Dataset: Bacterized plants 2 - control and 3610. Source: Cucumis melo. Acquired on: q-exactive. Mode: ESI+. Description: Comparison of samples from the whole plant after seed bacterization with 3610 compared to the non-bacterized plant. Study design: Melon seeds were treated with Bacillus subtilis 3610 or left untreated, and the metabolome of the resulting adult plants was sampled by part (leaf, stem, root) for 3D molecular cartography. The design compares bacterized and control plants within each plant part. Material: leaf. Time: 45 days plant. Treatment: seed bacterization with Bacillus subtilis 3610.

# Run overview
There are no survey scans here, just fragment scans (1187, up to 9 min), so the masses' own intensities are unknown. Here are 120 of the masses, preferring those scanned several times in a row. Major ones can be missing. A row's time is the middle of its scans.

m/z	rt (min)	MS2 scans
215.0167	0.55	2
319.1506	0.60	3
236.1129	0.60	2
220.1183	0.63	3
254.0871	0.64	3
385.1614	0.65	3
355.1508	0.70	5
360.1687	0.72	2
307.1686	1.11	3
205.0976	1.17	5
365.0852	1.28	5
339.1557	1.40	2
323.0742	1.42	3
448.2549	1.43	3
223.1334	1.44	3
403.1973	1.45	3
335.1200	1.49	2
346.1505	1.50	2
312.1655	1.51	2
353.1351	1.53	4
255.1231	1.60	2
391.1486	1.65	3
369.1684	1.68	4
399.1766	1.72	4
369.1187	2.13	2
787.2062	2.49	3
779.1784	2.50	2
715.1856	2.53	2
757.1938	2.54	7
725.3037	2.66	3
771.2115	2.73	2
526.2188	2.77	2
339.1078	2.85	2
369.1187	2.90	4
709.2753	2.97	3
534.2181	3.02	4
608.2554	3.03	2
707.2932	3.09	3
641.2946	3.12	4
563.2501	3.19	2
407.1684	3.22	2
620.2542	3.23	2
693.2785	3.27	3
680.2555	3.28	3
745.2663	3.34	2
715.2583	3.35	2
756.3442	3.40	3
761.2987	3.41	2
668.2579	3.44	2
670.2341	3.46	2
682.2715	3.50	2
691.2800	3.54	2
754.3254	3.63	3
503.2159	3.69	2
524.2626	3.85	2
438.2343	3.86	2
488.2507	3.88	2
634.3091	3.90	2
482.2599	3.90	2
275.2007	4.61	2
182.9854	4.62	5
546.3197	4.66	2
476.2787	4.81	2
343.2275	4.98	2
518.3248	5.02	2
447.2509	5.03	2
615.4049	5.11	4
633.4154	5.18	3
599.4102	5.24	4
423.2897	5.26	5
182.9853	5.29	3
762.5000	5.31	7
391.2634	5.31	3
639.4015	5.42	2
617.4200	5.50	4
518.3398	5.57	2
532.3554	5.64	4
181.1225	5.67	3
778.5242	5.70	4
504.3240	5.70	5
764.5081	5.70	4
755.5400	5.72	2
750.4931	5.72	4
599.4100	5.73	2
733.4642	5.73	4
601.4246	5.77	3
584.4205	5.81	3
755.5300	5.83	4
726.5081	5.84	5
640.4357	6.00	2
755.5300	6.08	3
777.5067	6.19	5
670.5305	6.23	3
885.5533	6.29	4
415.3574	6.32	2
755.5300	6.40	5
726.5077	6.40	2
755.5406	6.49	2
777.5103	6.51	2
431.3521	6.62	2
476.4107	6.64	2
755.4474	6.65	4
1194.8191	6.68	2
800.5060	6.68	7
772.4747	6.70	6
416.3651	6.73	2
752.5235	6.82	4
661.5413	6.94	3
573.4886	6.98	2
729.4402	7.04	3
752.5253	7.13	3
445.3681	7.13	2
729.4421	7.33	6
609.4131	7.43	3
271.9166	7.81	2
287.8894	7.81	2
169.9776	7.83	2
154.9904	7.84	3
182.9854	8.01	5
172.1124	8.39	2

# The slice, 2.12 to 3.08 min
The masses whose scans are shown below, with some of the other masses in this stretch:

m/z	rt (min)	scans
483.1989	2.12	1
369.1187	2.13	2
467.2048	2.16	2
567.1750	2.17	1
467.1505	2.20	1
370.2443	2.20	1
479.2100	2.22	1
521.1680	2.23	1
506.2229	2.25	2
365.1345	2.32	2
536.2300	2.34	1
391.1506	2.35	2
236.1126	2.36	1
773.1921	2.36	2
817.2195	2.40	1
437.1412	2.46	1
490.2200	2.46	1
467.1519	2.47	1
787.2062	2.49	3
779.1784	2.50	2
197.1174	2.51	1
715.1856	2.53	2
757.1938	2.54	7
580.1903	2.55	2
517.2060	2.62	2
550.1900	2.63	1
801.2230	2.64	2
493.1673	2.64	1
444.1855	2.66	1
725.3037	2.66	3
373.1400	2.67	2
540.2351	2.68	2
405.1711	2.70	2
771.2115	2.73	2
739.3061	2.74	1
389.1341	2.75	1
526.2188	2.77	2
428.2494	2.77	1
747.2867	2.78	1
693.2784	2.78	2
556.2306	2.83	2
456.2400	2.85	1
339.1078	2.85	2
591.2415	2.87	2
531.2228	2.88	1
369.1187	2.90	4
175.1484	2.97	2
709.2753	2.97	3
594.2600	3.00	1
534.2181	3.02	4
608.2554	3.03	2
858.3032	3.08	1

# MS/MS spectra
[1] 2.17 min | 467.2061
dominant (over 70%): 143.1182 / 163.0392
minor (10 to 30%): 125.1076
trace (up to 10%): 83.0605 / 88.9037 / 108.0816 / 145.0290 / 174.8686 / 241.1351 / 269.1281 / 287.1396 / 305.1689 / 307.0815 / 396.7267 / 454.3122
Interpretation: Low-mass fragments fit 143.1182 C7H15N2O+, 125.1076 C7H13N2+. Formula candidates: C19H35N2O9S+, score 0.36. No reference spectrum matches.

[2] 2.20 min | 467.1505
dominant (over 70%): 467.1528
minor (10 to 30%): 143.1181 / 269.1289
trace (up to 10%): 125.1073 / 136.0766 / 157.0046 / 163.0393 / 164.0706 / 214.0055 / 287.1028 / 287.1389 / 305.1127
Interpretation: Low-mass fragments fit 143.1181 C7H15N2O+, 125.1073 C7H13N2+. No formula scored well. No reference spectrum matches.

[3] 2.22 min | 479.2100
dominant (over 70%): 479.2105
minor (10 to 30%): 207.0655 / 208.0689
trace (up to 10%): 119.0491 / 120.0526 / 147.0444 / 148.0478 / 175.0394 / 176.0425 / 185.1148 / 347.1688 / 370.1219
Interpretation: The ion is C19H36NaO12+. Another ion of the same compound would help confirm this.

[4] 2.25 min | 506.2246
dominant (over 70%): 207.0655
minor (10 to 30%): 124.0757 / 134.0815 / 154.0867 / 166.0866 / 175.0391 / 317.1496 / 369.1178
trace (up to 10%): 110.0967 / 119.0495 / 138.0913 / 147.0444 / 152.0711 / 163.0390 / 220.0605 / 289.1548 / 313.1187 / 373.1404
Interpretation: Low-mass fragments fit 166.0866 C9H12NO2+, 154.0867 C8H12NO2+, 134.0815 C5H12NO3+, 124.0757 C7H10NO+. No formula scored well. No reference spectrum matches.

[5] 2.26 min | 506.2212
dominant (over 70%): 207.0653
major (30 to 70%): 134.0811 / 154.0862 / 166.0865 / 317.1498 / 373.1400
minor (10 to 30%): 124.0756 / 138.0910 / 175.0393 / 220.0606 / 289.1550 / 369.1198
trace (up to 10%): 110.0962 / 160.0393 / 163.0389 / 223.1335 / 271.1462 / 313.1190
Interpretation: Low-mass fragments fit 154.0862 C8H12NO2+, 134.0811 C5H12NO3+, 124.0756 C7H10NO+. No formula scored well. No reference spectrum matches.

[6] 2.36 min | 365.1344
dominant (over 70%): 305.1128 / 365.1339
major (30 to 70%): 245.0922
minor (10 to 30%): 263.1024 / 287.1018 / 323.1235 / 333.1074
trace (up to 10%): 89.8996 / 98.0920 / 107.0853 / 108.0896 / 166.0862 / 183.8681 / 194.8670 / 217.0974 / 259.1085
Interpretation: Ion C17H21N2O7+, likely [M+H]+ of C17H20N2O7; structure open. Estimated probability 0.88.
Assigned peaks: 107.0853 C8H11+; 166.0862 C9H12NO2+ loss of C8H9NO5; 217.0974 C12H13N2O2+ loss of C5H8O5; 245.0922 C13H13N2O3+ loss of C4H8O4; 259.1085 C14H15N2O3+ loss of C3H6O4; 263.1024 C13H15N2O4+ loss of C4H6O3; 287.1018 C15H15N2O4+ loss of C2H6O3; 305.1128 C15H17N2O5+ loss of C2H4O2; 323.1235 C15H19N2O6+ loss of C2H2O; 333.1074 C16H17N2O6+ loss of CH4O; 365.1339 C17H21N2O7+ precursor

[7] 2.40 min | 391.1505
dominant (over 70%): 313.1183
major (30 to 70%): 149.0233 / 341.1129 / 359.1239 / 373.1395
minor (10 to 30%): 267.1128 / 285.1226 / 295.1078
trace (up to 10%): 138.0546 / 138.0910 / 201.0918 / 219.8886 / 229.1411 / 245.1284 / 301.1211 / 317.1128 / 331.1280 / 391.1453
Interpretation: Ion C19H23N2O7+, likely [M+H]+ of C19H22N2O7; structure open. Estimated probability 0.86.
Chance of each structure for C19H22N2O7 [M+H]+: Cc1c(C=O)[nH]c(Cc2[nH]c(C(=O)O)c(C)c2CCC(=O)O)c1CCC(=O)O 0.16; something else 0.84
Assigned peaks: 138.0546 C7H8NO2+; 138.0910 C8H12NO+; 149.0233 C8H5O3+; 201.0918 C13H13O2+ loss of C6H10N2O5; 245.1284 C14H17N2O2+ loss of C5H6O5; 267.1128 C16H15N2O2+ loss of C3H8O5; 285.1226 C16H17N2O3+ loss of C3H6O4; 295.1078 C17H15N2O3+; 313.1183 C17H17N2O4+ loss of C2H6O3; 317.1128 C16H17N2O5+ loss of C3H6O2; 331.1280 C17H19N2O5+ loss of C2H4O2; 341.1129 C18H17N2O5+; 359.1239 C18H19N2O6+ loss of CH4O; 373.1395 C19H21N2O6+ loss of H2O

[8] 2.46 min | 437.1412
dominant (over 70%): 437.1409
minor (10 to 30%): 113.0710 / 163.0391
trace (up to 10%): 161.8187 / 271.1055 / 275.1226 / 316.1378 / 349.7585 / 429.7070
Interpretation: Low-mass fragments fit 113.0710 C5H9N2O+. Formula candidates: C16H25N2O12+, score 0.17. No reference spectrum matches.

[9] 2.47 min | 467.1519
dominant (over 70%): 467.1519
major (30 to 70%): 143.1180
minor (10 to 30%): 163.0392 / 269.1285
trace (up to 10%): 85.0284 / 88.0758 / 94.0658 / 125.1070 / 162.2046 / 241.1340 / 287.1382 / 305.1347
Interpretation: Formula candidates: C17H27N2O13+, score 0.64; C18H31N2O8S2+, score 0.08. The first would be C17H26N2O13 as [M+H]+. If C17H27N2O13+: assigned ions: 287.1382 C16H19N2O3+, 269.1285 C16H17N2O2+, 163.0392 C9H7O3+, 143.1180 C7H15N2O+, 125.1070 C7H13N2+. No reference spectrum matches.

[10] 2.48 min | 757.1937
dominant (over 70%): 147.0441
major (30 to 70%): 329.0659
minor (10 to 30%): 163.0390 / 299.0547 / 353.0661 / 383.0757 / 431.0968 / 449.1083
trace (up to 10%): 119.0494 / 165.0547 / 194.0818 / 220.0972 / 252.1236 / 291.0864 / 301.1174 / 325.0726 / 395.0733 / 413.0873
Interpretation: Formula candidates: C31H37N2O20+, score 0.76. If C31H37N2O20+: assigned ions: 449.1083 C21H21O11+, 431.0968 C21H19O10+, 395.0733 C16H15N2O10+, 383.0757 C20H15O8+, 353.0661 C19H13O7+, 329.0659 C17H13O7+, 325.0726 C6H17N2O13+, 301.1174 C16H17N2O4+, 299.0547 C16H11O6+, 291.0864 C15H15O6+, 252.1236 C13H18NO4+, 220.0972 C12H14NO3+, 194.0818 C10H12NO3+, 163.0390 C9H7O3+, 147.0441 C9H7O2+, 119.0494 C8H7O+. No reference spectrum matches.

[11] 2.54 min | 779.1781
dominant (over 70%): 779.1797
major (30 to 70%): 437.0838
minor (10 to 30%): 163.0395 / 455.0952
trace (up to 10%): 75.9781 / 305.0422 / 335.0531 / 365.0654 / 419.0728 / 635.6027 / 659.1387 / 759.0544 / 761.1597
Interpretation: Tentatively Isovitexin 7-O-(6'''-caffeoyl)-glucopyranoside, O=C(C=Cc1ccc(O)c(O)c1)OCC1OC(Oc2cc3oc(-c4ccc(O)cc4)cc(=O)c3c(O)c2C2OC(CO)C(O)C(O)C2O)C(O)C(O)C1O or a related isomer (C36H36O18, [M+Na]+). Estimated probability 0.53. Class: Flavonoids.
Chance of each structure for C36H36O18 [M+Na]+: Isovitexin 7-O-(6'''-caffeoyl)-glucopyranoside, O=C(C=Cc1ccc(O)c(O)c1)OCC1OC(Oc2cc3oc(-c4ccc(O)cc4)cc(=O)c3c(O)c2C2OC(CO)C(O)C(O)C2O)C(O)C(O)C1O 0.13; O=C(C=Cc1ccc(O)c(O)c1)OCC1OC(OC2C(c3c(O)cc4oc(-c5ccc(O)cc5)cc(=O)c4c3O)OC(CO)C(O)C2O)C(O)C(O)C1O 0.06; something else 0.81
Assigned peaks: 163.0395 C9H7O3+; 305.0422 C16H10NaO5+; 335.0531 C17H12NaO6+; 365.0654 C20H13O7+; 419.0728 C21H16NaO8+; 437.0838 C21H18NaO9+; 455.0952 C21H20NaO10+; 779.1797 C36H36NaO18+ precursor

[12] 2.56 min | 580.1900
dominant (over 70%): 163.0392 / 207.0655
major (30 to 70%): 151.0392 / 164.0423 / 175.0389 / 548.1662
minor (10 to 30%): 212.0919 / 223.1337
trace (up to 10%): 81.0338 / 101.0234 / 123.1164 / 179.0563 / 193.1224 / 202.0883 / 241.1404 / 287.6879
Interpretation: Best ion formula, uncertain: C23H34NO16+. Estimated probability 0.51.
Assigned peaks: 81.0338 C5H5O+; 101.0234 C4H5O3+; 123.1164 C9H15+; 151.0392 C8H7O3+; 163.0392 C9H7O3+; 175.0389 C10H7O3+; 193.1224 C12H17O2+; 207.0655 C11H11O4+; 212.0919 C10H14NO4+; 223.1337 C13H19O3+

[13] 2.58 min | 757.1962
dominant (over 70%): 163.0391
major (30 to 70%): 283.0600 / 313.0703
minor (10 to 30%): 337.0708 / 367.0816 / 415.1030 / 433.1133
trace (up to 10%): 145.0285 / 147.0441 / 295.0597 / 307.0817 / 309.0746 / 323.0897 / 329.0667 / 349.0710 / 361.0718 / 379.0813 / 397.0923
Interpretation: Appears at about the same time as scan 11, and the two masses fit one molecule, C36H36O18, as [M+Na]+ there and [M+H]+ here. Without that clue: Tentatively O=C(C=Cc1ccc(O)c(O)c1)OCC1OC(OC2C(c3c(O)cc4oc(-c5ccc(O)cc5)cc(=O)c4c3O)OC(CO)C(O)C2O)C(O)C(O)C1O or a related isomer (C36H36O18, [M+H]+). Estimated probability 0.53. Class: Flavonoids.
Chance of each structure for C36H36O18 [M+H]+: O=C(C=Cc1ccc(O)c(O)c1)OCC1OC(OC2C(c3c(O)cc4oc(-c5ccc(O)cc5)cc(=O)c4c3O)OC(CO)C(O)C2O)C(O)C(O)C1O 0.23; Isovitexin 7-O-(6'''-caffeoyl)-glucopyranoside, O=C(C=Cc1ccc(O)c(O)c1)OCC1OC(Oc2cc3oc(-c4ccc(O)cc4)cc(=O)c3c(O)c2C2OC(CO)C(O)C(O)C2O)C(O)C(O)C1O 0.08; something else 0.69
Assigned peaks: 145.0285 C9H5O2+; 147.0441 C9H7O2+; 163.0391 C9H7O3+; 283.0600 C16H11O5+; 307.0817 C15H15O7+; 313.0703 C17H13O6+; 329.0667 C17H13O7+; 337.0708 C19H13O6+; 349.0710 C20H13O6+; 361.0718 C21H13O6+; 367.0816 C20H15O7+; 379.0813 C21H15O7+; 397.0923 C21H17O8+; 415.1030 C21H19O9+; 433.1133 C21H21O10+

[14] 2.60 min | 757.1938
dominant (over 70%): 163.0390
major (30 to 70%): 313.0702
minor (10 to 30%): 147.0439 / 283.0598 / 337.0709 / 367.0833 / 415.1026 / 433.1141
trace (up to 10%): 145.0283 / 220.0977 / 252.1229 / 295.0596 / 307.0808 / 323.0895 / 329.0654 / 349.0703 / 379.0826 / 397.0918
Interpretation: Comes out with scan 11, and the two masses fit one molecule, C36H36O18, as [M+Na]+ there and [M+H]+ here. Without that clue: Tentatively O=C(C=Cc1ccc(O)c(O)c1)OCC1OC(OC2C(c3c(O)cc4oc(-c5ccc(O)cc5)cc(=O)c4c3O)OC(CO)C(O)C2O)C(O)C(O)C1O or a related isomer (C36H36O18, [M+H]+). Estimated probability 0.52. Class: Flavonoids.
Chance of each structure for C36H36O18 [M+H]+: O=C(C=Cc1ccc(O)c(O)c1)OCC1OC(OC2C(c3c(O)cc4oc(-c5ccc(O)cc5)cc(=O)c4c3O)OC(CO)C(O)C2O)C(O)C(O)C1O 0.23; Isovitexin 7-O-(6'''-caffeoyl)-glucopyranoside, O=C(C=Cc1ccc(O)c(O)c1)OCC1OC(Oc2cc3oc(-c4ccc(O)cc4)cc(=O)c3c(O)c2C2OC(CO)C(O)C(O)C2O)C(O)C(O)C1O 0.08; something else 0.69
Assigned peaks: 145.0283 C9H5O2+; 147.0439 C9H7O2+; 163.0390 C9H7O3+; 283.0598 C16H11O5+; 307.0808 C15H15O7+; 313.0702 C17H13O6+; 329.0654 C17H13O7+; 337.0709 C19H13O6+; 379.0826 C21H15O7+; 397.0918 C21H17O8+; 415.1026 C21H19O9+; 433.1141 C21H21O10+

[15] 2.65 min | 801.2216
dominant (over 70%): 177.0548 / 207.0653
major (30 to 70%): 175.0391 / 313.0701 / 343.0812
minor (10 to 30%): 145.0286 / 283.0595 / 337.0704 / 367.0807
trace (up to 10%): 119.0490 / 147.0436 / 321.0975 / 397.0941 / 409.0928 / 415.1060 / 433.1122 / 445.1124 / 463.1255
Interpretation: Tentatively 6'''-O-Sinapoylsaponarin, COc1cc(C=CC(=O)OCC2OC(Oc3cc4oc(-c5ccc(O)cc5)cc(=O)c4c(O)c3C3OC(CO)C(O)C(O)C3O)C(O)C(O)C2O)cc(OC)c1O or a related isomer (C38H40O19, [M+H]+). Estimated probability 0.52. Class: Flavonoids.
Chance of each structure for C38H40O19 [M+H]+: 6'''-O-Sinapoylsaponarin, COc1cc(C=CC(=O)OCC2OC(Oc3cc4oc(-c5ccc(O)cc5)cc(=O)c4c(O)c3C3OC(CO)C(O)C(O)C3O)C(O)C(O)C2O)cc(OC)c1O 0.14; 2''-O-(6-sinapoylglucosyl)isovitexin, COc1cc(C=CC(=O)OCC2OC(OC3C(c4c(O)cc5oc(-c6ccc(O)cc6)cc(=O)c5c4O)OC(CO)C(O)C3O)C(O)C(O)C2O)cc(OC)c1O 0.09; something else 0.77
Assigned peaks: 119.0490 C8H7O+; 145.0286 C9H5O2+; 147.0436 C9H7O2+; 175.0391 C10H7O3+; 177.0548 C10H9O3+; 207.0653 C11H11O4+; 283.0595 C16H11O5+; 313.0701 C17H13O6+; 321.0975 C16H17O7+; 337.0704 C19H13O6+; 343.0812 C18H15O7+; 367.0807 C20H15O7+; 409.0928 C22H17O8+; 433.1122 C21H21O10+; 445.1124 C22H21O10+; 463.1255 C22H23O11+

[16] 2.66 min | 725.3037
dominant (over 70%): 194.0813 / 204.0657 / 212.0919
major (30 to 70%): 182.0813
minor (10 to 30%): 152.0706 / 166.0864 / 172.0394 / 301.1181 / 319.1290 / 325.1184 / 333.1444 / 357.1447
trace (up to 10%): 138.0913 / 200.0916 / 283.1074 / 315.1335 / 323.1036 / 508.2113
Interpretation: Low-mass fragments fit 152.0706 C8H10NO2+. Formula candidates: C36H45N4O12+, score 0.10. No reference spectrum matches.

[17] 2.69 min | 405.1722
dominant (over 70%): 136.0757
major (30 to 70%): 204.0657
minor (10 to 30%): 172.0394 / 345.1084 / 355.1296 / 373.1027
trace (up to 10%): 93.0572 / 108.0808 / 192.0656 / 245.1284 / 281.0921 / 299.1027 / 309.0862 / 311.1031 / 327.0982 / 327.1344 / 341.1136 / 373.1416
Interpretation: Low-mass fragments fit 136.0757 C8H10NO+, 108.0808 C7H10N+. No formula scored well. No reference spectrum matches.

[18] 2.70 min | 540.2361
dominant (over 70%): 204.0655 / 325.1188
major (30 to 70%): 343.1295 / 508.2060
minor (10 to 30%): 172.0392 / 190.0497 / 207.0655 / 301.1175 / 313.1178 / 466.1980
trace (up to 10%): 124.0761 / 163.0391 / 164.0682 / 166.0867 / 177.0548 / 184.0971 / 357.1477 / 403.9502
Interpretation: Best ion formula, uncertain: C28H34N3O8+. Estimated probability 0.66.
Assigned peaks: 124.0761 C7H10NO+; 163.0391 C9H7O3+; 166.0867 C9H12NO2+; 172.0392 C10H6NO2+; 177.0548 C10H9O3+; 184.0971 C9H14NO3+; 190.0497 C10H8NO3+; 204.0655 C11H10NO3+; 207.0655 C11H11O4+; 301.1175 C16H17N2O4+; 313.1178 C17H17N2O4+; 325.1188 C18H17N2O4+; 343.1295 C18H19N2O5+ loss of C10H15NO3; 466.1980 C25H28N3O6+ loss of C3H6O2

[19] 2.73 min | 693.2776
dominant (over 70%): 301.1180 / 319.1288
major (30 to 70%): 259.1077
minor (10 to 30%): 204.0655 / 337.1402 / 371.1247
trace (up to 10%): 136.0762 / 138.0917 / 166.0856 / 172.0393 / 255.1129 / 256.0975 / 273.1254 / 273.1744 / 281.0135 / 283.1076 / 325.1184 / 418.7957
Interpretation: Ion C35H41N4O11+, likely [M+H]+ of C35H40N4O11; structure open. Estimated probability 0.71.
Assigned peaks: 138.0917 C8H12NO+; 204.0655 C11H10NO3+; 259.1077 C14H15N2O3+; 301.1180 C16H17N2O4+; 319.1288 C16H19N2O5+; 325.1184 C18H17N2O4+; 337.1402 C16H21N2O6+; 371.1247 C19H19N2O6+

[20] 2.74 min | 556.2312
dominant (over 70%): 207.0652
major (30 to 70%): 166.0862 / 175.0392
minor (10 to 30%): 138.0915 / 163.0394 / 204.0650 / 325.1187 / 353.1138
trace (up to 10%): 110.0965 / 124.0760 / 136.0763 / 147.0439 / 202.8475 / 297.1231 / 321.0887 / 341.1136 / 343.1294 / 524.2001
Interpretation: Best ion formula, uncertain: C28H34N3O9+. Estimated probability 0.51.
Assigned peaks: 110.0965 C7H12N+; 124.0760 C7H10NO+; 136.0763 C8H10NO+; 138.0915 C8H12NO+; 147.0439 C9H7O2+; 163.0394 C9H7O3+; 166.0862 C9H12NO2+; 175.0392 C10H7O3+; 204.0650 C11H10NO3+; 207.0652 C11H11O4+; 297.1231 C17H17N2O3+; 325.1187 C18H17N2O4+; 341.1136 C18H17N2O5+; 343.1294 C18H19N2O5+; 353.1138 C19H17N2O5+

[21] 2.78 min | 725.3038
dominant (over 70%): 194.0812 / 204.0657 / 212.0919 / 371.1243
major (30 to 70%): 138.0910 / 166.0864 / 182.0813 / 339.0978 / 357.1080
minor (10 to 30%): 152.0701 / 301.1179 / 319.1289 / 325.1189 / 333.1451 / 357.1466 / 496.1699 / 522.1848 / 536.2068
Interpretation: Best ion formula, uncertain: C36H45N4O12+. Another ion of the same compound would help confirm this. Estimated probability 0.52.
Assigned peaks: 138.0910 C8H12NO+; 152.0701 C8H10NO2+; 166.0864 C9H12NO2+; 182.0813 C9H12NO3+; 194.0812 C10H12NO3+; 204.0657 C11H10NO3+; 212.0919 C10H14NO4+; 301.1179 C16H17N2O4+; 319.1289 C16H19N2O5+; 325.1189 C18H17N2O4+; 333.1451 C17H21N2O5+; 339.0978 C18H15N2O5+; 357.1080 C18H17N2O6+; 357.1466 C22H19N3O2+•; 371.1243 C19H19N2O6+; 522.1848 C24H30N2O11+•; 536.2068 C33H30NO6+

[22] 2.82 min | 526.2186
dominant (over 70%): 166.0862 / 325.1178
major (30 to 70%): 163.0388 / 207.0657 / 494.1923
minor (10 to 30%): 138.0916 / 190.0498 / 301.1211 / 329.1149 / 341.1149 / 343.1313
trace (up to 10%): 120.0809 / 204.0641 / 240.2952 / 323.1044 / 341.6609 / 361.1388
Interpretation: Ion C27H32N3O8+, likely [M+H]+ of C27H31N3O8; structure open. Estimated probability 0.82. Class: Tetrapyrroles and derivatives.
Assigned peaks: 120.0809 C8H10N+; 138.0916 C8H12NO+; 163.0388 C9H7O3+; 166.0862 C9H12NO2+; 190.0498 C10H8NO3+; 207.0657 C11H11O4+; 301.1211 C19H15N3O+•; 325.1178 C18H17N2O4+; 329.1149 C20H15N3O2+•; 343.1313 C21H17N3O2+•; 361.1388 C18H21N2O6+ loss of C9H11NO2; 494.1923 C26H28N3O7+ loss of CH4O

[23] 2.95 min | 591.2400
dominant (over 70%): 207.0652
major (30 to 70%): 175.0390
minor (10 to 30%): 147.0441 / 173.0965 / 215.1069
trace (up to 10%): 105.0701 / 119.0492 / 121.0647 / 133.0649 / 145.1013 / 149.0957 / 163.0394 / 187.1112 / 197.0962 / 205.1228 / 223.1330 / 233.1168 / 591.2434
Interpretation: Low-mass fragments fit 145.1013 C11H13+. Formula candidates: C37H35O7+, score 0.09. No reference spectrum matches.

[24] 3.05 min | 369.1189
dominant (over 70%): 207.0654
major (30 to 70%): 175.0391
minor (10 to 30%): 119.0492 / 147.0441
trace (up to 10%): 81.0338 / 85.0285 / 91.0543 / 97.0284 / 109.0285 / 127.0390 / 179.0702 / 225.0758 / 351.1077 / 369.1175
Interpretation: The ion is C17H21O9+. Estimated probability 1.00. Class: Cinnamic acids and derivatives.
Assigned peaks: 81.0338 C5H5O+; 91.0543 C7H7+; 119.0492 C8H7O+; 147.0441 C9H7O2+; 175.0391 C10H7O3+ loss of C7H14O6; 207.0654 C11H11O4+ loss of C6H10O5; 351.1077 C17H19O8+ loss of H2O; 369.1175 C17H21O9+ precursor

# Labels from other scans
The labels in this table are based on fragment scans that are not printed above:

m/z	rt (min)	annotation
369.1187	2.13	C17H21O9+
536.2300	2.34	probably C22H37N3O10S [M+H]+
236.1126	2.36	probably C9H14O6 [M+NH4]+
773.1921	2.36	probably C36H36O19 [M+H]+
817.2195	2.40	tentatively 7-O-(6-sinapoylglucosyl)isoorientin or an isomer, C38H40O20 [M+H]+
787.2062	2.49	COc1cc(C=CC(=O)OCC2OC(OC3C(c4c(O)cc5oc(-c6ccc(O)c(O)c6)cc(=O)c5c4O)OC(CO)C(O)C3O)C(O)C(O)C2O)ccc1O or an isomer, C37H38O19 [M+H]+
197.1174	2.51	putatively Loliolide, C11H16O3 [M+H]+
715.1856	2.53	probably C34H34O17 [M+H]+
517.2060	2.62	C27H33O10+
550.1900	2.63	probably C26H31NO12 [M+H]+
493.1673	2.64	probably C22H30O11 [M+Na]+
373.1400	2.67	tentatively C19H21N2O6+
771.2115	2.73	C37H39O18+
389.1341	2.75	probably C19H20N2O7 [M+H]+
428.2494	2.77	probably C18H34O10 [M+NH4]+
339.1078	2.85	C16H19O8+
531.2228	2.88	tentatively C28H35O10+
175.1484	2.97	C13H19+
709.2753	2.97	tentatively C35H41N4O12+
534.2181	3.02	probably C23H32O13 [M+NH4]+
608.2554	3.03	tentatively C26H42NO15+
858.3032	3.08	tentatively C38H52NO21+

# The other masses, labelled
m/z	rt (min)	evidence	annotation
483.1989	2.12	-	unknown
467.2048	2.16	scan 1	unknown
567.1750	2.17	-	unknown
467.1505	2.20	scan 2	unknown
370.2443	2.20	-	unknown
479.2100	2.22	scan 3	probably C19H36NaO12+
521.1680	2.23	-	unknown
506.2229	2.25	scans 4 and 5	unknown
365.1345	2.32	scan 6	probably C17H20N2O7 [M+H]+
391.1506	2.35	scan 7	probably C19H22N2O7 [M+H]+
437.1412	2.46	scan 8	unknown
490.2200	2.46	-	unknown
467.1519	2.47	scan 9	unknown
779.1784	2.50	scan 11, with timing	tentatively Isovitexin 7-O-(6'''-caffeoyl)-glucopyranoside or an isomer, C36H36O18 [M+Na]+, though it may just be [M+Na]+ of the molecule that gives 757.1938 (C36H36O18)
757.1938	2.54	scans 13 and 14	tentatively O=C(C=Cc1ccc(O)c(O)c1)OCC1OC(OC2C(c3c(O)cc4oc(-c5ccc(O)cc5)cc(=O)c4c3O)OC(CO)C(O)C2O)C(O)C(O)C1O or an isomer, C36H36O18 [M+H]+
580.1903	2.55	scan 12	tentatively C23H34NO16+
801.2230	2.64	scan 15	tentatively 6'''-O-Sinapoylsaponarin or an isomer, C38H40O19 [M+H]+
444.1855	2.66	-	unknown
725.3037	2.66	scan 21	tentatively C36H45N4O12+
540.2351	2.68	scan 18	tentatively C28H34N3O8+
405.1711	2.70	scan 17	unknown
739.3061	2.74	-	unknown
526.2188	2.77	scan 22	probably C27H31N3O8 [M+H]+
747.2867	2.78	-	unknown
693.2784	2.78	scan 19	probably C35H40N4O11 [M+H]+
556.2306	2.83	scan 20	tentatively C28H34N3O9+
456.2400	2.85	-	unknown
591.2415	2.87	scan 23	unknown
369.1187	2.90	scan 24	C17H21O9+
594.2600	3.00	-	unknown